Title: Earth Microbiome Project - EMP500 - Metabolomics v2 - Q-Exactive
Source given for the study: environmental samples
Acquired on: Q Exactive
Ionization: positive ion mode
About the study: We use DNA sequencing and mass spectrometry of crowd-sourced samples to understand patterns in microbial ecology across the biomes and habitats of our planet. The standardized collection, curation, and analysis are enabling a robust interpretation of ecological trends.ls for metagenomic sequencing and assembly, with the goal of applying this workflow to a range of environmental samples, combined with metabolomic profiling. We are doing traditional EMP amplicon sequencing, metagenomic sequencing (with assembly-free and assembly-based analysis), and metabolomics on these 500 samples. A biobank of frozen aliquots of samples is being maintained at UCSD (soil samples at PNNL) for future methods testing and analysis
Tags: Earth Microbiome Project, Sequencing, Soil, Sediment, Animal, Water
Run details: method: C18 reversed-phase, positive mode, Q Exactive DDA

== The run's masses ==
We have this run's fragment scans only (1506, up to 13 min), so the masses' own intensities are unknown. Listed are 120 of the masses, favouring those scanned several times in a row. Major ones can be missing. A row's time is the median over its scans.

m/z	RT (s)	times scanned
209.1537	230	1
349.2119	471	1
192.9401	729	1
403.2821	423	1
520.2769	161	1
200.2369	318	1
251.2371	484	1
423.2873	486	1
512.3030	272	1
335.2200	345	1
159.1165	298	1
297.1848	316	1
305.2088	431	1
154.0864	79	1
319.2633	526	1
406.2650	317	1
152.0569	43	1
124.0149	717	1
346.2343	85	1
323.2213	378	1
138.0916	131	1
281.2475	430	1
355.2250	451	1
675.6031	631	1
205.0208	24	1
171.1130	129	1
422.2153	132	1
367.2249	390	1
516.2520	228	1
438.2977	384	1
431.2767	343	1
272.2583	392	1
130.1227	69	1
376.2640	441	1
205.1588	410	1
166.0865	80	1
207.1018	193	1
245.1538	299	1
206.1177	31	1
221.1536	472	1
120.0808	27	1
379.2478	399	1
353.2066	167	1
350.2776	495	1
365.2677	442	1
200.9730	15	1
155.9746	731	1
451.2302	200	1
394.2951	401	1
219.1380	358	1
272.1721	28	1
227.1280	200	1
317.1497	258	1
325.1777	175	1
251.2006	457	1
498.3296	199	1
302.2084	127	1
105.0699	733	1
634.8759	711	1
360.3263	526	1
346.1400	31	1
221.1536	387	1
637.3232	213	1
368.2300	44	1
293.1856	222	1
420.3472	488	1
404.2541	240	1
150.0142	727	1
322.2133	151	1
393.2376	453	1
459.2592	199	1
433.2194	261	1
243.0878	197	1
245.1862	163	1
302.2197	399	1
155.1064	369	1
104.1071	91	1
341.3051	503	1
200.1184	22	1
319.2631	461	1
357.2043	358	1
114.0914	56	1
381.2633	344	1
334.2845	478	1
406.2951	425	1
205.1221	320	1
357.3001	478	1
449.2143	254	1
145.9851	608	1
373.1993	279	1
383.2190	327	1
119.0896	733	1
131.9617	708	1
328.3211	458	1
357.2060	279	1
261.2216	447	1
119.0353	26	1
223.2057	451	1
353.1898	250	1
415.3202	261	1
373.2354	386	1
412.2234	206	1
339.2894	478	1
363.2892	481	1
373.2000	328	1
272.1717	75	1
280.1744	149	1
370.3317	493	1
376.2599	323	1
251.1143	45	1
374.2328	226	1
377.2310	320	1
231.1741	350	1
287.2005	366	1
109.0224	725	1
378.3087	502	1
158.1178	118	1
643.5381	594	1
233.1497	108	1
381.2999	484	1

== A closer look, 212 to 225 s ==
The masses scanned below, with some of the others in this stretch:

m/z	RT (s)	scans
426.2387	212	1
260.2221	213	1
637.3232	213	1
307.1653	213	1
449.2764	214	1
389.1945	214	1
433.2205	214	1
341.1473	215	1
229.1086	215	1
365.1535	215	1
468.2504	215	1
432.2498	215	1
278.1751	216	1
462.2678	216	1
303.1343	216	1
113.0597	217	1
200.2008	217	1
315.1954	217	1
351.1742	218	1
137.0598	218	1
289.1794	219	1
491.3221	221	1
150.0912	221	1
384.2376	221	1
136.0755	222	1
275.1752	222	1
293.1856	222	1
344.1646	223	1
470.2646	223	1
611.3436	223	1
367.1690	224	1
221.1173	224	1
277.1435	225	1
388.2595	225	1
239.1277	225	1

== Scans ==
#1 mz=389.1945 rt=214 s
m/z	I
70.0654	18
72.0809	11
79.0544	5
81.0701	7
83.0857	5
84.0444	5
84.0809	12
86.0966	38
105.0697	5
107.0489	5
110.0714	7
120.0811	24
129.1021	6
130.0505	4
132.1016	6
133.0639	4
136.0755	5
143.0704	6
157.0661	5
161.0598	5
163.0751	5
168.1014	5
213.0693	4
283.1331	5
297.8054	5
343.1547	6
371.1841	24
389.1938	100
Neutral losses: H2O to 371.1841. Fragments with one fitting formula: 143.0704 C7H11O3+, 136.0755 C8H10NO+, 130.0505 C5H8NO3+, 129.1021 C6H13N2O+, 120.0811 C8H10N+, 110.0714 C5H8N3+, 107.0489 C7H7O+, 105.0697 C8H9+, 86.0966 C5H12N+, 84.0809 C5H10N+, 84.0444 C4H6NO+, 83.0857 C6H11+, 81.0701 C6H9+, 79.0544 C6H7+, 72.0809 C4H10N+, 70.0654 C4H8N+. Possible markers: 120.0811 (phenylalanine immonium), 110.0714 (histidine immonium), 86.0966 (leucine or isoleucine immonium). Tentative formulas, best first: C21H26N4NaO2+ 0.11. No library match.

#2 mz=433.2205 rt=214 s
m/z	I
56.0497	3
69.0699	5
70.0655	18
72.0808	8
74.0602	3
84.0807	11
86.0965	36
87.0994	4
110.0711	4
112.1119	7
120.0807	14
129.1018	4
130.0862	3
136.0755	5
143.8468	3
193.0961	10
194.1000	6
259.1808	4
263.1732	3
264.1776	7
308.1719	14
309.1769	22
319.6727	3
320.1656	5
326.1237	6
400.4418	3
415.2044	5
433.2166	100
Fragments with one fitting formula: 136.0755 C8H10NO+, 130.0862 C6H12NO2+, 120.0807 C8H10N+, 112.1119 C7H14N+, 110.0711 C5H8N3+, 86.0965 C5H12N+, 84.0807 C5H10N+, 74.0602 C3H8NO+, 72.0808 C4H10N+, 70.0655 C4H8N+, 69.0699 C5H9+, 56.0497 C3H6N+. Possible markers: 120.0807 (phenylalanine immonium), 86.0965 (leucine or isoleucine immonium), 84.0807 (lysine or pipecolate immonium). Formula: undetermined. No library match.

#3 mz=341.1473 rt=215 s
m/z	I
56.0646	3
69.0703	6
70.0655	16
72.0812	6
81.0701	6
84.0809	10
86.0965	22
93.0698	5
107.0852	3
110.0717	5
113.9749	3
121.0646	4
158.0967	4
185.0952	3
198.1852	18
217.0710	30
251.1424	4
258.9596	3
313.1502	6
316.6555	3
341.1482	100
Ion formula probably C17H22N2NaO4+. This scan alone may not settle the call. Estimated probability 0.81.
Fragment ions: 69.0703 C5H9+; 70.0655 C4H8N+; 72.0812 C4H10N+; 81.0701 C6H9+; 84.0809 C5H10N+; 86.0965 C5H12N+; 93.0698 C7H9+; 107.0852 C8H11+; 121.0646 C8H9O+; 158.0967 C11H12N+; 185.0952 C13H13O+; 217.0710 C10H12NNaO3+•; 341.1482 C17H22N2NaO4+ (precursor)

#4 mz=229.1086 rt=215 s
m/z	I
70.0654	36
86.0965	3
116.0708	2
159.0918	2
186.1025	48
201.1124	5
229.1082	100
Ion formula probably C12H13N4O+. This scan alone may not settle the call. Estimated probability 0.71.
Fragment ions: 70.0654 C4H8N+; 159.0918 C10H11N2+ (C2H2N2O lost); 186.1025 C11H12N3+ (HNCO lost); 229.1082 C12H13N4O+ (precursor)
Possible structures for C12H12N4O [M+H]+ (probability): CC1(C)CC2(C)OC(=N)C1(C#N)C2(C#N)C#N, p=0.25; none of these, p=0.75

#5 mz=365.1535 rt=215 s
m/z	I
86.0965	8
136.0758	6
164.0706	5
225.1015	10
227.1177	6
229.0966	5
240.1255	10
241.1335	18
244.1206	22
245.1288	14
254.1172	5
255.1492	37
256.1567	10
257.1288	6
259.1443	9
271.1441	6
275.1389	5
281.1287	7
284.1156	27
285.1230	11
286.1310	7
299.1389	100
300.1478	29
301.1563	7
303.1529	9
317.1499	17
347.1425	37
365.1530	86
Neutral losses: H2O to 347.1425, CH4S to 317.1499. Tentative formulas, best first: C18H25N2O4S+ 0.62. If right, neutral C18H24N2O4S, [M+H]+. Assuming C18H25N2O4S+: fragments: 347.1425 C18H23N2O3S+, 317.1499 C17H21N2O4+, 303.1529 C17H23N2OS+, 299.1389 C17H19N2O3+, 285.1230 C16H17N2O3+, 281.1287 C17H17N2O2+, 275.1389 C15H19N2O3+, 271.1441 C16H19N2O2+, 259.1443 C15H19N2O2+, 257.1288 C15H17N2O2+, 255.1492 C16H19N2O+, 254.1172 C16H16NO2+, 245.1288 C14H17N2O2+, 241.1335 C15H17N2O+, 229.0966 C13H13N2O2+, 227.1177 C14H15N2O+, 225.1015 C14H13N2O+, 164.0706 C9H10NO2+, 136.0758 C8H10NO+, 86.0965 C5H12N+. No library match.

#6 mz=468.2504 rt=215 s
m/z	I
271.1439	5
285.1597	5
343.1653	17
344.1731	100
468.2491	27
Tentative formulas, best first: C26H34N3O5+ 0.18. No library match.

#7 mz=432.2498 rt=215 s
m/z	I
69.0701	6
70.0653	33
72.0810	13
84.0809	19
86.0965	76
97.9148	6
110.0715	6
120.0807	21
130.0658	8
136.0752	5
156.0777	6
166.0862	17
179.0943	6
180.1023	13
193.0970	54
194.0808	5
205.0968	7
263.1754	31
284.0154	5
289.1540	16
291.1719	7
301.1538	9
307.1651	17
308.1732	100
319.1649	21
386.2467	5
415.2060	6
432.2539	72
Tentative formulas, best first: C23H34N3O5+ 0.84. If right, neutral C23H33N3O5, [M+H]+. Assuming C23H34N3O5+: assigned product ions: 319.1649 C17H23N2O4+, 307.1651 C16H23N2O4+, 301.1538 C17H21N2O3+, 289.1540 C16H21N2O3+, 263.1754 C15H23N2O2+, 205.0968 C11H13N2O2+, 194.0808 C10H12NO3+, 193.0970 C10H13N2O2+, 180.1023 C10H14NO2+, 166.0862 C9H12NO2+, 136.0752 C8H10NO+, 130.0658 C9H8N+, 120.0807 C8H10N+, 110.0715 C5H8N3+, 86.0965 C5H12N+, 84.0809 C5H10N+, 72.0810 C4H10N+, 70.0653 C4H8N+, 69.0701 C5H9+. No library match.

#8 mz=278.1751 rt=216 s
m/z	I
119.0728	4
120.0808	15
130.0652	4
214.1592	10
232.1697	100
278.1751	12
Likely formula C16H23NO3 ([M+H]+, ion C16H24NO3+). Estimated probability 1.00. Class: Carboxylic acids and derivatives.
Fragment ions: 120.0808 C8H10N+; 214.1592 C15H20N+ (CH2O2 + H2O lost); 232.1697 C15H22NO+ (CH2O2 lost); 278.1751 C16H24NO3+ (precursor)
Possible structures for C16H23NO3 [M+H]+ (probability): CCCCCC(=O)CNC(Cc1ccccc1)C(=O)O (in silico), p=0.18; none of these, p=0.82

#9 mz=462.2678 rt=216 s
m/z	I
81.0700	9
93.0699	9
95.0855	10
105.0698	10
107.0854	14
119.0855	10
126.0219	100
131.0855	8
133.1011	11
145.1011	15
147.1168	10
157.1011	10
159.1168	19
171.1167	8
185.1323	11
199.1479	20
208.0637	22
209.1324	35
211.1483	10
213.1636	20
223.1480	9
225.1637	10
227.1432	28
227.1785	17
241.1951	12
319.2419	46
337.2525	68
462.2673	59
Ion formula probably C26H40NO4S+. Estimated probability 0.64.
Fragment ions: 81.0700 C6H9+; 93.0699 C7H9+; 95.0855 C7H11+; 105.0698 C8H9+; 107.0854 C8H11+; 119.0855 C9H11+; 126.0219 C2H8NO3S+; 131.0855 C10H11+; 145.1011 C11H13+; 147.1168 C11H15+; 157.1011 C12H13+; 159.1168 C12H15+; 171.1167 C13H15+; 185.1323 C14H17+; 199.1479 C15H19+; 208.0637 C7H14NO4S+; 209.1324 C16H17+; 211.1483 C16H19+; 213.1636 C16H21+; 223.1480 C17H19+; 225.1637 C17H21+; 227.1432 C16H19O+; 227.1785 C17H23+; 241.1951 C18H25+; 319.2419 C24H31+; 337.2525 C24H33O+; 462.2673 C26H40NO4S+ (precursor)

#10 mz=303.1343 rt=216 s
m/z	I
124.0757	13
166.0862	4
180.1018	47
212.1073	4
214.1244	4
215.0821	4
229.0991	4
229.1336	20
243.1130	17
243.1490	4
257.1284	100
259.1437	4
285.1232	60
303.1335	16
Likely formula C16H18N2O4 ([M+H]+, ion C16H19N2O4+). Estimated probability 0.91.
Fragment ions: 124.0757 C7H10NO+; 166.0862 C9H12NO2+; 180.1018 C10H14NO2+; 229.1336 C14H17N2O+ (C2H2O3 lost); 243.1130 C14H15N2O2+ (C2H4O2 lost); 257.1284 C15H17N2O2+ (CH2O2 lost); 259.1437 C15H19N2O2+ (CO2 lost); 285.1232 C16H17N2O3+ (H2O lost); 303.1335 C16H19N2O4+ (precursor)
Possible structures for C16H18N2O4 [M+H]+ (probability): C=CC1=C(C)C(=CC2=C(C)C(CCC(=O)O)C(=O)N2)NC1=O, p=0.17; none of these, p=0.83

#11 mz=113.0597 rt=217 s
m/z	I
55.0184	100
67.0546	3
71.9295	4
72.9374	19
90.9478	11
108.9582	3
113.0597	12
Ion formula C6H9O2+; adduct and structure open. This scan alone may not settle the call. Estimated probability 0.97.
Fragment ions: 55.0184 C3H3O+ (C3H6O lost); 113.0597 C6H9O2+ (precursor)
Possible structures for C6H10O3 [M+H-H2O]+ (probability): 2-hydroxypropyl prop-2-enoate, C=CC(=O)OCC(C)O, p=0.08; 3-hydroxypropyl prop-2-enoate, C=CC(=O)OCCCO, p=0.03; none of these, p=0.89

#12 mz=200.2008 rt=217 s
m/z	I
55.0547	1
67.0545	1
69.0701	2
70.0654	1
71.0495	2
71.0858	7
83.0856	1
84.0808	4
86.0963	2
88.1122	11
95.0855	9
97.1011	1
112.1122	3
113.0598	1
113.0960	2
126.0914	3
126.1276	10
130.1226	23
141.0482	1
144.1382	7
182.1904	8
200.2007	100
Likely formula C12H25NO ([M+H]+, ion C12H26NO+). Estimated probability 0.97.
Fragment ions: 55.0547 C4H7+; 67.0545 C5H7+; 69.0701 C5H9+; 70.0654 C4H8N+; 71.0495 C4H7O+; 71.0858 C5H11+; 84.0808 C5H10N+; 86.0963 C5H12N+; 88.1122 C5H14N+; 95.0855 C7H11+; 112.1122 C7H14N+ (C5H12O lost); 113.0960 C7H13O+ (C5H13N lost); 126.1276 C8H16N+ (C4H10O lost); 130.1226 C7H16NO+ (C5H10 lost); 144.1382 C8H18NO+ (C4H8 lost); 182.1904 C12H24N+ (H2O lost); 200.2007 C12H26NO+ (precursor)

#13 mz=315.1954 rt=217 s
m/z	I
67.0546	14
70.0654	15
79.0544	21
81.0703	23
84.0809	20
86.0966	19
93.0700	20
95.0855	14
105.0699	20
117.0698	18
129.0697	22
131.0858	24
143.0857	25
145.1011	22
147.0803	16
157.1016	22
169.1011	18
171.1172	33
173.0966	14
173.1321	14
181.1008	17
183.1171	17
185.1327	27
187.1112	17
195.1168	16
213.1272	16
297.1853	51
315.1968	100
Neutral losses: H2O to 297.1853. Fragments with one fitting formula: 173.1321 C13H17+, 171.1172 C13H15+, 169.1011 C13H13+, 157.1016 C12H13+, 145.1011 C11H13+, 143.0857 C11H11+, 131.0858 C10H11+, 129.0697 C10H9+, 117.0698 C9H9+, 105.0699 C8H9+, 95.0855 C7H11+, 93.0700 C7H9+, 86.0966 C5H12N+, 84.0809 C5H10N+, 81.0703 C6H9+, 79.0544 C6H7+, 70.0654 C4H8N+, 67.0546 C5H7+. Possible markers: 86.0966 (leucine or isoleucine immonium), 84.0809 (lysine or pipecolate immonium), 70.0654 (proline immonium). Formula: undetermined. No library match.

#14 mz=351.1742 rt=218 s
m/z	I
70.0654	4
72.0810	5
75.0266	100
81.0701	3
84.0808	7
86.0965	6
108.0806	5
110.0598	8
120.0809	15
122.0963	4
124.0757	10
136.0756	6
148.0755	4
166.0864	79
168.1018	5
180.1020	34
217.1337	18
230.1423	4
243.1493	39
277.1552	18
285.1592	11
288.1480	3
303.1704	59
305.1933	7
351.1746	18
Neutral losses: CH4S to 303.1704. Fragments with one fitting formula: 136.0756 C8H10NO+, 124.0757 C7H10NO+, 120.0809 C8H10N+, 110.0598 C6H8NO+, 86.0965 C5H12N+, 84.0808 C5H10N+. Tentative formulas, best first: C18H27N2O3S+ 0.49. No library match.

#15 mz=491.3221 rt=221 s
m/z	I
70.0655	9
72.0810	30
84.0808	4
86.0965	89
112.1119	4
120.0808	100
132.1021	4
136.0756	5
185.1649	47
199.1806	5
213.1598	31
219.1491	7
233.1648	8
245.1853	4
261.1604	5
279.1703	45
Tentatively CC(C)CC(N)C(=O)NC(CC(C)C)C(=O)NC(C(=O)NC(Cc1ccccc1)C(=O)O)C(C)C or a related isomer (C26H42N4O5, [M+H]+). Estimated probability 0.53. Class: Polypeptides.
Fragment ions: 70.0655 C4H8N+; 72.0810 C4H10N+; 86.0965 C5H12N+; 112.1119 C7H14N+; 120.0808 C8H10N+; 132.1021 C6H14NO2+; 136.0756 C8H10NO+; 185.1649 C10H21N2O+; 199.1806 C11H23N2O+; 213.1598 C11H21N2O2+; 219.1491 C13H19N2O+; 233.1648 C14H21N2O+; 245.1853 C12H25N2O3+; 261.1604 C15H21N2O2+; 279.1703 C15H23N2O3+

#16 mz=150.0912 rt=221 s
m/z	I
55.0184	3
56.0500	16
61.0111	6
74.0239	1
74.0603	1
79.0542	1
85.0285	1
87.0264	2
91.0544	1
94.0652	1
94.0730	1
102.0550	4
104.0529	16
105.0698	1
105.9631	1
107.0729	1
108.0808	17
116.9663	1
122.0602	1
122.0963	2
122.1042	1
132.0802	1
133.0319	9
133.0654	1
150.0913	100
Likely formula C9H11NO ([M+H]+, ion C9H12NO+). Estimated probability 0.85.
Fragment ions: 55.0184 C3H3O+ (C6H9N lost); 56.0500 C3H6N+ (C6H6O lost); 74.0603 C3H8NO+ (C6H4 lost); 105.0698 C8H9+ (CH3NO lost); 108.0808 C7H10N+ (C2H2O lost); 122.0602 C7H8NO+ (C2H4 lost); 122.0963 C8H12N+ (CO lost); 132.0802 C9H10N+ (H2O lost); 150.0913 C9H12NO+ (precursor)

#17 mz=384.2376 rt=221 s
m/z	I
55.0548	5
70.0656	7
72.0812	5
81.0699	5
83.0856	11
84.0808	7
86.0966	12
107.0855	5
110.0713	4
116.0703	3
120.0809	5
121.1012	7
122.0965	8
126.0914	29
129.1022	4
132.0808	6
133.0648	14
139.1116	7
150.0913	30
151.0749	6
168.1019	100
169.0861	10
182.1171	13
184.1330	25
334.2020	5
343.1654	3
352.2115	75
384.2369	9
Ion formula probably C20H34NO6+. Estimated probability 0.77.
Fragment ions: 55.0548 C4H7+; 70.0656 C4H8N+; 72.0812 C4H10N+; 81.0699 C6H9+; 83.0856 C6H11+; 84.0808 C5H10N+; 86.0966 C5H12N+; 107.0855 C8H11+; 120.0809 C8H10N+; 122.0965 C8H12N+; 126.0914 C7H12NO+; 132.0808 C9H10N+; 133.0648 C9H9O+; 139.1116 C9H15O+; 150.0913 C9H12NO+; 151.0749 C9H11O2+; 168.1019 C9H14NO2+; 169.0861 C9H13O3+; 182.1171 C10H16NO2+; 184.1330 C10H18NO2+; 334.2020 C19H28NO4+; 352.2115 C19H30NO5+ (CH4O lost); 384.2369 C20H34NO6+ (precursor)
Possible structures for C20H33NO6 [M+H]+ (probability): COC1(C)OC2C(CN(C(=O)OC(C)(C)C)C3(CC3)C2C(C)=O)OC1(C)C, p=0.15; COC1(C)OC2C(CN(C(=O)OC(C)(C)C)C3(CC3)C2CC=O)OC1(C)C, p=0.07; none of these, p=0.78

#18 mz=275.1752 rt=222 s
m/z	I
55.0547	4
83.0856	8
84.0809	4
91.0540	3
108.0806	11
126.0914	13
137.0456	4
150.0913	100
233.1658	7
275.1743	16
Likely formula C16H22N2O2 ([M+H]+, ion C16H23N2O2+). Estimated probability 0.70.
Fragment ions: 83.0856 C6H11+; 108.0806 C7H10N+; 126.0914 C7H12NO+; 150.0913 C9H12NO+; 233.1658 C14H21N2O+ (C2H2O lost); 275.1743 C16H23N2O2+ (precursor)

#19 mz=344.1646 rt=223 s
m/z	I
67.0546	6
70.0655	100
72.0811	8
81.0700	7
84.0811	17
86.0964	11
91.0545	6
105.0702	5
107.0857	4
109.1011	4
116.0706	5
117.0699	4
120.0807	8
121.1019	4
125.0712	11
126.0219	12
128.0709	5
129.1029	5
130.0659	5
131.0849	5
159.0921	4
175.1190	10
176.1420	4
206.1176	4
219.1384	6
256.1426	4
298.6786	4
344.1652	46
Tentative formulas, best first: C23H22NO2+ 0.58. Assuming C23H22NO2+: fragments: 206.1176 C12H16NO2+, 131.0849 C10H11+, 130.0659 C9H8N+, 128.0709 C6H10NO2+, 120.0807 C8H10N+, 117.0699 C9H9+, 116.0706 C5H10NO2+, 109.1011 C8H13+, 107.0857 C8H11+, 105.0702 C8H9+, 91.0545 C7H7+, 86.0964 C5H12N+, 84.0811 C5H10N+, 81.0700 C6H9+, 72.0811 C4H10N+, 70.0655 C4H8N+, 67.0546 C5H7+. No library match.

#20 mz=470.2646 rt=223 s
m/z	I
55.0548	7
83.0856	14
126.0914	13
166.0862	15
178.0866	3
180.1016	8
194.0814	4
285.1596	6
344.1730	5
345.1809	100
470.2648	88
Ion formula probably C26H36N3O5+. Possibly formed in the source. Estimated probability 0.84.
Fragment ions: 55.0548 C4H7+; 83.0856 C6H11+; 126.0914 C7H12NO+; 166.0862 C9H12NO2+; 180.1016 C10H14NO2+; 194.0814 C10H12NO3+; 285.1596 C17H21N2O2+; 345.1809 C19H25N2O4+; 470.2648 C26H36N3O5+ (precursor)

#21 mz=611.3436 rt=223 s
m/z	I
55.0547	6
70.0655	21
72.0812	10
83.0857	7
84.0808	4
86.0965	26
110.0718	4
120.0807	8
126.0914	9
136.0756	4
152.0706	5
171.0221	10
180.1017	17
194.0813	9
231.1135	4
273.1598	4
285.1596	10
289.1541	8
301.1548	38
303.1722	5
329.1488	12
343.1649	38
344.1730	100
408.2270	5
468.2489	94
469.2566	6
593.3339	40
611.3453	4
Likely formula C33H46N4O7 ([M+H]+, ion C33H47N4O7+). Estimated probability 0.94. Class: Tetrapyrroles and derivatives.
Fragment ions: 55.0547 C4H7+; 70.0655 C4H8N+; 72.0812 C4H10N+; 83.0857 C6H11+; 84.0808 C5H10N+; 86.0965 C5H12N+; 120.0807 C8H10N+; 126.0914 C7H12NO+; 136.0756 C8H10NO+; 152.0706 C8H10NO2+; 180.1017 C10H14NO2+; 194.0813 C10H12NO3+; 231.1135 C13H15N2O2+; 285.1596 C17H21N2O2+; 289.1541 C16H21N2O3+; 301.1548 C17H21N2O3+; 329.1488 C18H21N2O4+; 343.1649 C19H23N2O4+; 344.1730 C19H24N2O4+•; 408.2270 C24H30N3O3+; 468.2489 C26H34N3O5+; 593.3339 C33H45N4O6+ (H2O lost); 611.3453 C33H47N4O7+ (precursor)

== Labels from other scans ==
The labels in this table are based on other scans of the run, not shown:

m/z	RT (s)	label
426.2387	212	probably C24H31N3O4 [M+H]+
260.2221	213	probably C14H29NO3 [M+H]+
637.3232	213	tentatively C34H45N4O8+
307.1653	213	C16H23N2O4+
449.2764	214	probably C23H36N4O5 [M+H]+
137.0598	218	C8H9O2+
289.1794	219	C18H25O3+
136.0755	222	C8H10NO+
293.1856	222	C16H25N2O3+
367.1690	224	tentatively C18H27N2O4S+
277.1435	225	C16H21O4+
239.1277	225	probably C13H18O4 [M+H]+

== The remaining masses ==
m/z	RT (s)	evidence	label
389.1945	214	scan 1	unlabelled
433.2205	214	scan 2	unlabelled
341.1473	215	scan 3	tentatively C17H22N2NaO4+
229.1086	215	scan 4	tentatively C12H13N4O+
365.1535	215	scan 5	unlabelled
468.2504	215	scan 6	unlabelled
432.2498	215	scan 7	unlabelled
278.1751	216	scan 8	probably C16H23NO3 [M+H]+
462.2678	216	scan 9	tentatively C26H40NO4S+
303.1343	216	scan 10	probably C16H18N2O4 [M+H]+
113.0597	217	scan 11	probably C6H9O2+
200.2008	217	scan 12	probably C12H25NO [M+H]+
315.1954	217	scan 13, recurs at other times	unlabelled (perhaps background, or a peak's tail)
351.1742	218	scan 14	unlabelled
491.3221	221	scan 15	tentatively CC(C)CC(N)C(=O)NC(CC(C)C)C(=O)NC(C(=O)NC(Cc1ccccc1)C(=O)O)C(C)C or an isomer, C26H42N4O5 [M+H]+
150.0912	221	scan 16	probably C9H11NO [M+H]+
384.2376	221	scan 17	tentatively C20H34NO6+
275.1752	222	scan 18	probably C16H22N2O2 [M+H]+
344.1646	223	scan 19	unlabelled
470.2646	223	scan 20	tentatively C26H36N3O5+
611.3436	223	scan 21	probably C33H46N4O7 [M+H]+
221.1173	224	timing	probably [M+H-H2O]+ of the molecule that gives 239.1277 (C13H18O4)
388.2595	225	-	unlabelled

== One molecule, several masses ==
- At 225 s, 2 masses probably come from one molecule, C13H18O4: 239.1277 [M+H]+ and 221.1173 [M+H-H2O]+.